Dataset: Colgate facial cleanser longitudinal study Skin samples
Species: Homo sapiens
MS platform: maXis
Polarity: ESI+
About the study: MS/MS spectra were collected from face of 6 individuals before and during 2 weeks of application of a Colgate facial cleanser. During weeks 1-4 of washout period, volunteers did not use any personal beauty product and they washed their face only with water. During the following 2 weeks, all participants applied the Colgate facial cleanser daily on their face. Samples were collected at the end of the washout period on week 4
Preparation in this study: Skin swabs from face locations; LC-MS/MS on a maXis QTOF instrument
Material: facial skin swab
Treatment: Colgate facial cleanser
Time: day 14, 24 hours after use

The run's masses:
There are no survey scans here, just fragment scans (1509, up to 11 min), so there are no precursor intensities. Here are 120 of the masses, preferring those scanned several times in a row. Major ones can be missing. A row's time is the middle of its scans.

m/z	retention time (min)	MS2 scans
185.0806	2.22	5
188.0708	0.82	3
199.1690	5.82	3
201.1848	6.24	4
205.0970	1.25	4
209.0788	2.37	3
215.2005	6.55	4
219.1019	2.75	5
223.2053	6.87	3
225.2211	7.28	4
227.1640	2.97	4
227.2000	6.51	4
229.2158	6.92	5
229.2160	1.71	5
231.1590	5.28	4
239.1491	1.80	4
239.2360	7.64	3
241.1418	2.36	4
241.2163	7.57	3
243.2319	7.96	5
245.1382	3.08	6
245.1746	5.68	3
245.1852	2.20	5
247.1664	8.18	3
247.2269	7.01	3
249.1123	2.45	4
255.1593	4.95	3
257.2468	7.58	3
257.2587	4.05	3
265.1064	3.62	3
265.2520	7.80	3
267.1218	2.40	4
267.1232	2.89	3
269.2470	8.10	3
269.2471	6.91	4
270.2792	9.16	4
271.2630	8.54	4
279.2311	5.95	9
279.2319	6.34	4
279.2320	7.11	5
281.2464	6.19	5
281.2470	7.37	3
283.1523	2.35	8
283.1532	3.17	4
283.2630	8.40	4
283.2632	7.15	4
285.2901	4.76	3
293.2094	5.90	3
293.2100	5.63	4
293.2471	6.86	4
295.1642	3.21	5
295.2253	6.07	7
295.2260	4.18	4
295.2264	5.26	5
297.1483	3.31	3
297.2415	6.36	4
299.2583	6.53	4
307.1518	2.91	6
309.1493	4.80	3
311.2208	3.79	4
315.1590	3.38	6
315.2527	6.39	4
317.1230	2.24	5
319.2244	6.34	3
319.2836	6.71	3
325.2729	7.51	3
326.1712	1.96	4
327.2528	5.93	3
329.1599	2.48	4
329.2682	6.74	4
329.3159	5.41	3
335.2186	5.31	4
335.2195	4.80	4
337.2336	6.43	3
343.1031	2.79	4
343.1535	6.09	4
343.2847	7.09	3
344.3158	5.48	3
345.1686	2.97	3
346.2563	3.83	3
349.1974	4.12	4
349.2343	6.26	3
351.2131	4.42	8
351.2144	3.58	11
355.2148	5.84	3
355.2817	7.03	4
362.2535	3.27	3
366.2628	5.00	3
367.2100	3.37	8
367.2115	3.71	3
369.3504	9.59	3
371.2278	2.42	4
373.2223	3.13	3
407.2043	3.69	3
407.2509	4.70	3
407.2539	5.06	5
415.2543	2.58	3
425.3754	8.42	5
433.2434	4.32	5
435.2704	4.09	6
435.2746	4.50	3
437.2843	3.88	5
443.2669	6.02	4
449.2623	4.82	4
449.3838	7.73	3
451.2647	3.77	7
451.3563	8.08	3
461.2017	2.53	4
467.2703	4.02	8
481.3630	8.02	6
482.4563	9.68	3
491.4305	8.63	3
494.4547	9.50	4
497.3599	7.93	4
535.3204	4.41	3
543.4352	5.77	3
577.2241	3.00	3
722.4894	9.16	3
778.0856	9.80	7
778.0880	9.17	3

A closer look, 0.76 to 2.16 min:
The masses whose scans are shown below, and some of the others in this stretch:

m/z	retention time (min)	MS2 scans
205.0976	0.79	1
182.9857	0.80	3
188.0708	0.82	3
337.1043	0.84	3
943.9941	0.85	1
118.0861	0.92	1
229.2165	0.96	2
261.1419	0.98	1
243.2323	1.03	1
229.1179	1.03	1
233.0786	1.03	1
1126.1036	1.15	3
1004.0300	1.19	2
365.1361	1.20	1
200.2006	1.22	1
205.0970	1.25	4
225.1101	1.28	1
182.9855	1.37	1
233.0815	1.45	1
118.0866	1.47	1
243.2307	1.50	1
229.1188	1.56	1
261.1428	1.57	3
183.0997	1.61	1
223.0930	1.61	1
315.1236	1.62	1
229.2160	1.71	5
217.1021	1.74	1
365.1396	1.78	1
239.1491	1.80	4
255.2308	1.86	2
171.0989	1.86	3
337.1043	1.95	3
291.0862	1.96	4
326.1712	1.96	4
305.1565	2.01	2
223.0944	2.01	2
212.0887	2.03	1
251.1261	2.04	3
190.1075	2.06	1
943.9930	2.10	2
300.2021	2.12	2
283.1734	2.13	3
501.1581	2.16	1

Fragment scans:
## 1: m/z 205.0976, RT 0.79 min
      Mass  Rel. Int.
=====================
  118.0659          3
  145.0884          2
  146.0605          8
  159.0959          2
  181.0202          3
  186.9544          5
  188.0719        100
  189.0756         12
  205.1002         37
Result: Tentatively Tryptophan, NC(Cc1c[nH]c2ccccc12)C(=O)O or a related isomer (C11H12N2O2, [M+H]+). This scan alone may not settle the call. Confidence 0.68.
Peak formulas, by exact mass:
  m/z 188.0719 C11H10NO2+ (NH3 lost)
  m/z 146.0605 C9H8NO+ (C2H5NO lost)
Ranked candidates for C11H12N2O2 [M+H]+:
  Tryptophan, NC(Cc1c[nH]c2ccccc12)C(=O)O, p=41%
  none of these, p=59%

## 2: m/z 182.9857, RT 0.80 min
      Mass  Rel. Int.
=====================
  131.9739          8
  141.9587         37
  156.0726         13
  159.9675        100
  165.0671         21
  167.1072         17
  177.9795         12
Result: Likely inorganic or metal-containing ion. Confidence 0.80.

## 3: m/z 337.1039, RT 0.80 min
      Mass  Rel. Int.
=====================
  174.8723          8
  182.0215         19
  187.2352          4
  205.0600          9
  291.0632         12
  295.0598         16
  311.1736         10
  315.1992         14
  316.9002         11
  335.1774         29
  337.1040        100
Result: Ion formula probably C18H18NaO5+. Another ion of the same compound would help confirm this.

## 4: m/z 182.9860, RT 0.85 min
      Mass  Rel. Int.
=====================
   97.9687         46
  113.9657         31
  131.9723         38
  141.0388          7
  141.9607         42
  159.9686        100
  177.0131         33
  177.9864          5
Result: Likely inorganic or metal-containing ion. Confidence 0.80.

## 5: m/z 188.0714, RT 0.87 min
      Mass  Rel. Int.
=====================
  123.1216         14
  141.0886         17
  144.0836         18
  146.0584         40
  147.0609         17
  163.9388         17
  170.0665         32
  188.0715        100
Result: Elutes with scan 1, and the two masses fit one molecule, C11H12N2O2, as [M+H]+ there and [M+H-NH3]+ here. That would make the ion C11H10NO2+.

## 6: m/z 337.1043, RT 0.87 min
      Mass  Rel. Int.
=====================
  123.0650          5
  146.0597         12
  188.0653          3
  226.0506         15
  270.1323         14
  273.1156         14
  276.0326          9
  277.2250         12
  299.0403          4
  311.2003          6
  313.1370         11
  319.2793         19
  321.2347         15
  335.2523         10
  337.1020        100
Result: Ion formula probably C18H18NaO5+. Another ion of the same compound would help confirm this. Some main peaks are unassigned, so the spectrum may be mixed.

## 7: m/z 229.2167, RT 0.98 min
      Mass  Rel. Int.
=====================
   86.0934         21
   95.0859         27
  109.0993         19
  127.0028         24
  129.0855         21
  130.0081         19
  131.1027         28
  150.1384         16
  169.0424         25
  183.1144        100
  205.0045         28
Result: Ion formula probably C14H29O2+. This scan alone may not settle the call. Some main peaks are unassigned, so the spectrum may be mixed.

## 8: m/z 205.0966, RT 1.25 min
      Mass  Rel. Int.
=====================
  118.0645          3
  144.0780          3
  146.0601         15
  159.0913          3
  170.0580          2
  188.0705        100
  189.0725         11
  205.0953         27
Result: Likely Tryptophan, NC(Cc1c[nH]c2ccccc12)C(=O)O (C11H12N2O2, [M+H]+). Confidence 0.83.
Peak formulas, by exact mass:
  m/z 205.0953 C11H13N2O2+ (precursor)
  m/z 188.0705 C11H10NO2+ (NH3 lost)
  m/z 146.0601 C9H8NO+ (C2H5NO lost)
Ranked candidates for C11H12N2O2 [M+H]+:
  Tryptophan, NC(Cc1c[nH]c2ccccc12)C(=O)O, p=83%
  none of these, p=17%

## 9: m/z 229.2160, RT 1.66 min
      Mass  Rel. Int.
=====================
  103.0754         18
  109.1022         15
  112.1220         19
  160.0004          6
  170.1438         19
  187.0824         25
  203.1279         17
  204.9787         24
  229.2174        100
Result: Ion C14H29O2+, likely [M+H]+ of C14H28O2; structure open.

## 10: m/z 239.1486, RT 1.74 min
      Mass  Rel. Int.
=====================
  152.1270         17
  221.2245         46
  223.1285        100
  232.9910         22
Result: Ion formula probably C10H23O6+. This scan alone may not settle the call.

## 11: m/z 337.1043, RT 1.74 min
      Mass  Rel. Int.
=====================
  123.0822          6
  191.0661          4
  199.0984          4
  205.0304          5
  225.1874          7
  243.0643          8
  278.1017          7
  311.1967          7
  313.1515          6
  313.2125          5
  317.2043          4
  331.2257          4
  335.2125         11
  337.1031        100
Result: Ion formula probably C18H18NaO5+. Another ion of the same compound would help confirm this.

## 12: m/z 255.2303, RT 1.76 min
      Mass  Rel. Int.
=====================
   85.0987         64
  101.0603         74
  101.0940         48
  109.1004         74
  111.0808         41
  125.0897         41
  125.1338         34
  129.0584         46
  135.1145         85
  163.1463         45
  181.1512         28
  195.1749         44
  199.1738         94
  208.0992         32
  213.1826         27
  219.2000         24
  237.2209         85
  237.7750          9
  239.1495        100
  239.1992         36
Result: Precursor loses H2O to 237.2209, C3H6 to 213.1826.

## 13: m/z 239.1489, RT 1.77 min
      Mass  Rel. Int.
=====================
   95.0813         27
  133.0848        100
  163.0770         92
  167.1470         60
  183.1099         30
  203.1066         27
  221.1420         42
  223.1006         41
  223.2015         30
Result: Composition C10H23O6+; not identified further. This scan alone may not settle the call.

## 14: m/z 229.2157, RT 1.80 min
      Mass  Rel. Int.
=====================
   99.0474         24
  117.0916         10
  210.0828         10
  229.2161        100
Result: Ion C14H29O2+, likely [M+H]+ of C14H28O2; structure open.

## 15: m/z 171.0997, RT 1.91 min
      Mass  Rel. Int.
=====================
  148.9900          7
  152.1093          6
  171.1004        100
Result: Ion formula probably C7H16NaO3+. This scan alone may not settle the call.

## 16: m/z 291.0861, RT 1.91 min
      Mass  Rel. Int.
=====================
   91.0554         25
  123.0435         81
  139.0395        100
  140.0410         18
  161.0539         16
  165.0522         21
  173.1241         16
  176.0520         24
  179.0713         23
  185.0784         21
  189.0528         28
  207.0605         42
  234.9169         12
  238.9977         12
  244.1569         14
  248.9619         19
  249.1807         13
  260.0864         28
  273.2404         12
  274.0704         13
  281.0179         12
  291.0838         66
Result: Tentatively epicatechin, Oc1cc(O)c2c(c1)OC(c1ccc(O)c(O)c1)C(O)C2 or a related isomer (C15H14O6, [M+H]+).

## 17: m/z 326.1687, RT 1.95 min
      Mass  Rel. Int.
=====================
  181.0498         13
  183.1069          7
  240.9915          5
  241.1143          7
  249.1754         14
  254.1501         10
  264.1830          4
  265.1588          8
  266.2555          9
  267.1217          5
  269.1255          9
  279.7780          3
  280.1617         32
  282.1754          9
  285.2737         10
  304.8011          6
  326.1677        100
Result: Ion formula probably C15H24N3O5+. This scan alone may not settle the call.

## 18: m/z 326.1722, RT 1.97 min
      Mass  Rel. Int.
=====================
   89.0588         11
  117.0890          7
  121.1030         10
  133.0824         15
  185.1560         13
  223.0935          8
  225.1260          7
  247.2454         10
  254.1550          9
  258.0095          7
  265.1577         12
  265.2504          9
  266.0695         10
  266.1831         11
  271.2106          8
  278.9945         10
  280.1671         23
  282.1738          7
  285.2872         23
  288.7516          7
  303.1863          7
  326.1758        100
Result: Ion formula probably C20H24NO3+. This scan alone may not settle the call.

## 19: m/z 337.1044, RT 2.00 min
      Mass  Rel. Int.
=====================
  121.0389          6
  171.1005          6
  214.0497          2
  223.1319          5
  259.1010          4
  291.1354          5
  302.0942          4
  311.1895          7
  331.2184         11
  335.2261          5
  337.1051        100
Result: Ion formula probably C18H18NaO5+. Another ion of the same compound would help confirm this.

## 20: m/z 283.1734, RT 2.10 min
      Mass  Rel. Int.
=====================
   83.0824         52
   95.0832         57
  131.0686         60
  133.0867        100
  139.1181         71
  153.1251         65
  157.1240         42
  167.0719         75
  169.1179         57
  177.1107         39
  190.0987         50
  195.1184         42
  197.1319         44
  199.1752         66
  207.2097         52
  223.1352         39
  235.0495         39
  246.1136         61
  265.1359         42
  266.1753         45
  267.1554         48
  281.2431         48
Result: Composition C12H27O7+; not identified further. This scan alone may not settle the call. Some main peaks are unassigned, so the spectrum may be mixed.

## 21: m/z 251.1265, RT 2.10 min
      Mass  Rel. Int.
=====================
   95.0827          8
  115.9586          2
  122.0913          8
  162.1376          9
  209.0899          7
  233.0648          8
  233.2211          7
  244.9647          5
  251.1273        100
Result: Ion formula probably C12H20NaO4+. This scan alone may not settle the call.

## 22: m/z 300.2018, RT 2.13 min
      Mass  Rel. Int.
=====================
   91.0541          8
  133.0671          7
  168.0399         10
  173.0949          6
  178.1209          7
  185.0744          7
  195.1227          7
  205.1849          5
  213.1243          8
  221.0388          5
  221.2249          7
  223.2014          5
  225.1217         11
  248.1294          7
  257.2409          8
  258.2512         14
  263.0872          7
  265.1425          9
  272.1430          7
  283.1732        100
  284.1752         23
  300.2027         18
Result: Ion formula probably C12H30NO7+. Another ion of the same compound would help confirm this. Confidence 0.75.
Peak formulas, by exact mass:
  m/z 300.2027 C12H30NO7+ (precursor)
  m/z 283.1732 C12H27O7+ (NH3 lost)
  m/z 195.1227 C8H19O5+
  m/z 91.0541 C7H7+

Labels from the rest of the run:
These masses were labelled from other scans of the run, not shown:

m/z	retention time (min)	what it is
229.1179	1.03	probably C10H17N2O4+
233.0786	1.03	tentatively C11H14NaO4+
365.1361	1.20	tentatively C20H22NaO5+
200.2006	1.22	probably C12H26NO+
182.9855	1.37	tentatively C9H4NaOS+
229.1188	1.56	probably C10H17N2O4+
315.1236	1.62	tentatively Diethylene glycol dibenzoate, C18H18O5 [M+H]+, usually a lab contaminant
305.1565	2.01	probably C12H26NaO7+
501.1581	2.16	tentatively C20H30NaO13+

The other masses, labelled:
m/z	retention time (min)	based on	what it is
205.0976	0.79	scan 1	tentatively Tryptophan or an isomer, C11H12N2O2 [M+H]+
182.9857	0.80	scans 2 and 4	probably an inorganic or metal-containing ion
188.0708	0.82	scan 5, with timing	probably [M+H-NH3]+ of the molecule that gives 205.0976 (tentatively Tryptophan or an isomer)
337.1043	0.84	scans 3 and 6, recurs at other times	tentatively C18H18NaO5+ (perhaps background, or a peak's tail)
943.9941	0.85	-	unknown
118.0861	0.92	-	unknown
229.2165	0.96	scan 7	tentatively C14H29O2+ (the spectrum may be mixed)
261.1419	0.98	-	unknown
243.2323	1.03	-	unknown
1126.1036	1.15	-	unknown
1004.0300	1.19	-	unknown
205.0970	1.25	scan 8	likely Tryptophan, C11H12N2O2 [M+H]+
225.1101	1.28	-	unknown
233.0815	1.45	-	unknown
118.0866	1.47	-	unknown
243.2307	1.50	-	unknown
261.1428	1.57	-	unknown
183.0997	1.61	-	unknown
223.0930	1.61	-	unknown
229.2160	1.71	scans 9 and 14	probably C14H28O2 [M+H]+
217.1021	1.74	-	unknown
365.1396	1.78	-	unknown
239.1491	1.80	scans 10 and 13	tentatively C10H23O6+, in a PEG-type series, so probably a contaminant
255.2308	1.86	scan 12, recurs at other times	unknown (perhaps background, or a peak's tail)
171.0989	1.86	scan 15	tentatively C7H16NaO3+
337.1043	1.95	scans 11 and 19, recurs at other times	tentatively C18H18NaO5+ (perhaps background, or a peak's tail)
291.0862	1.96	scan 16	tentatively epicatechin or an isomer, C15H14O6 [M+H]+
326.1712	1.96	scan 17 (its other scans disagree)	tentatively C15H24N3O5+
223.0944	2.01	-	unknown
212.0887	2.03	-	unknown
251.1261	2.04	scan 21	tentatively C12H20NaO4+
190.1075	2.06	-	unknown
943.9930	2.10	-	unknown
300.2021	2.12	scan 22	tentatively C12H30NO7+
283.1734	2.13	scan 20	probably C12H27O7+ (the spectrum may be mixed), in a PEG-type series, so probably a contaminant

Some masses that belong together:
- At 0.79 min, 2 masses probably come from one molecule, tentatively Tryptophan or an isomer (C11H12N2O2): 205.0976 [M+H]+ and 188.0708 [M+H-NH3]+.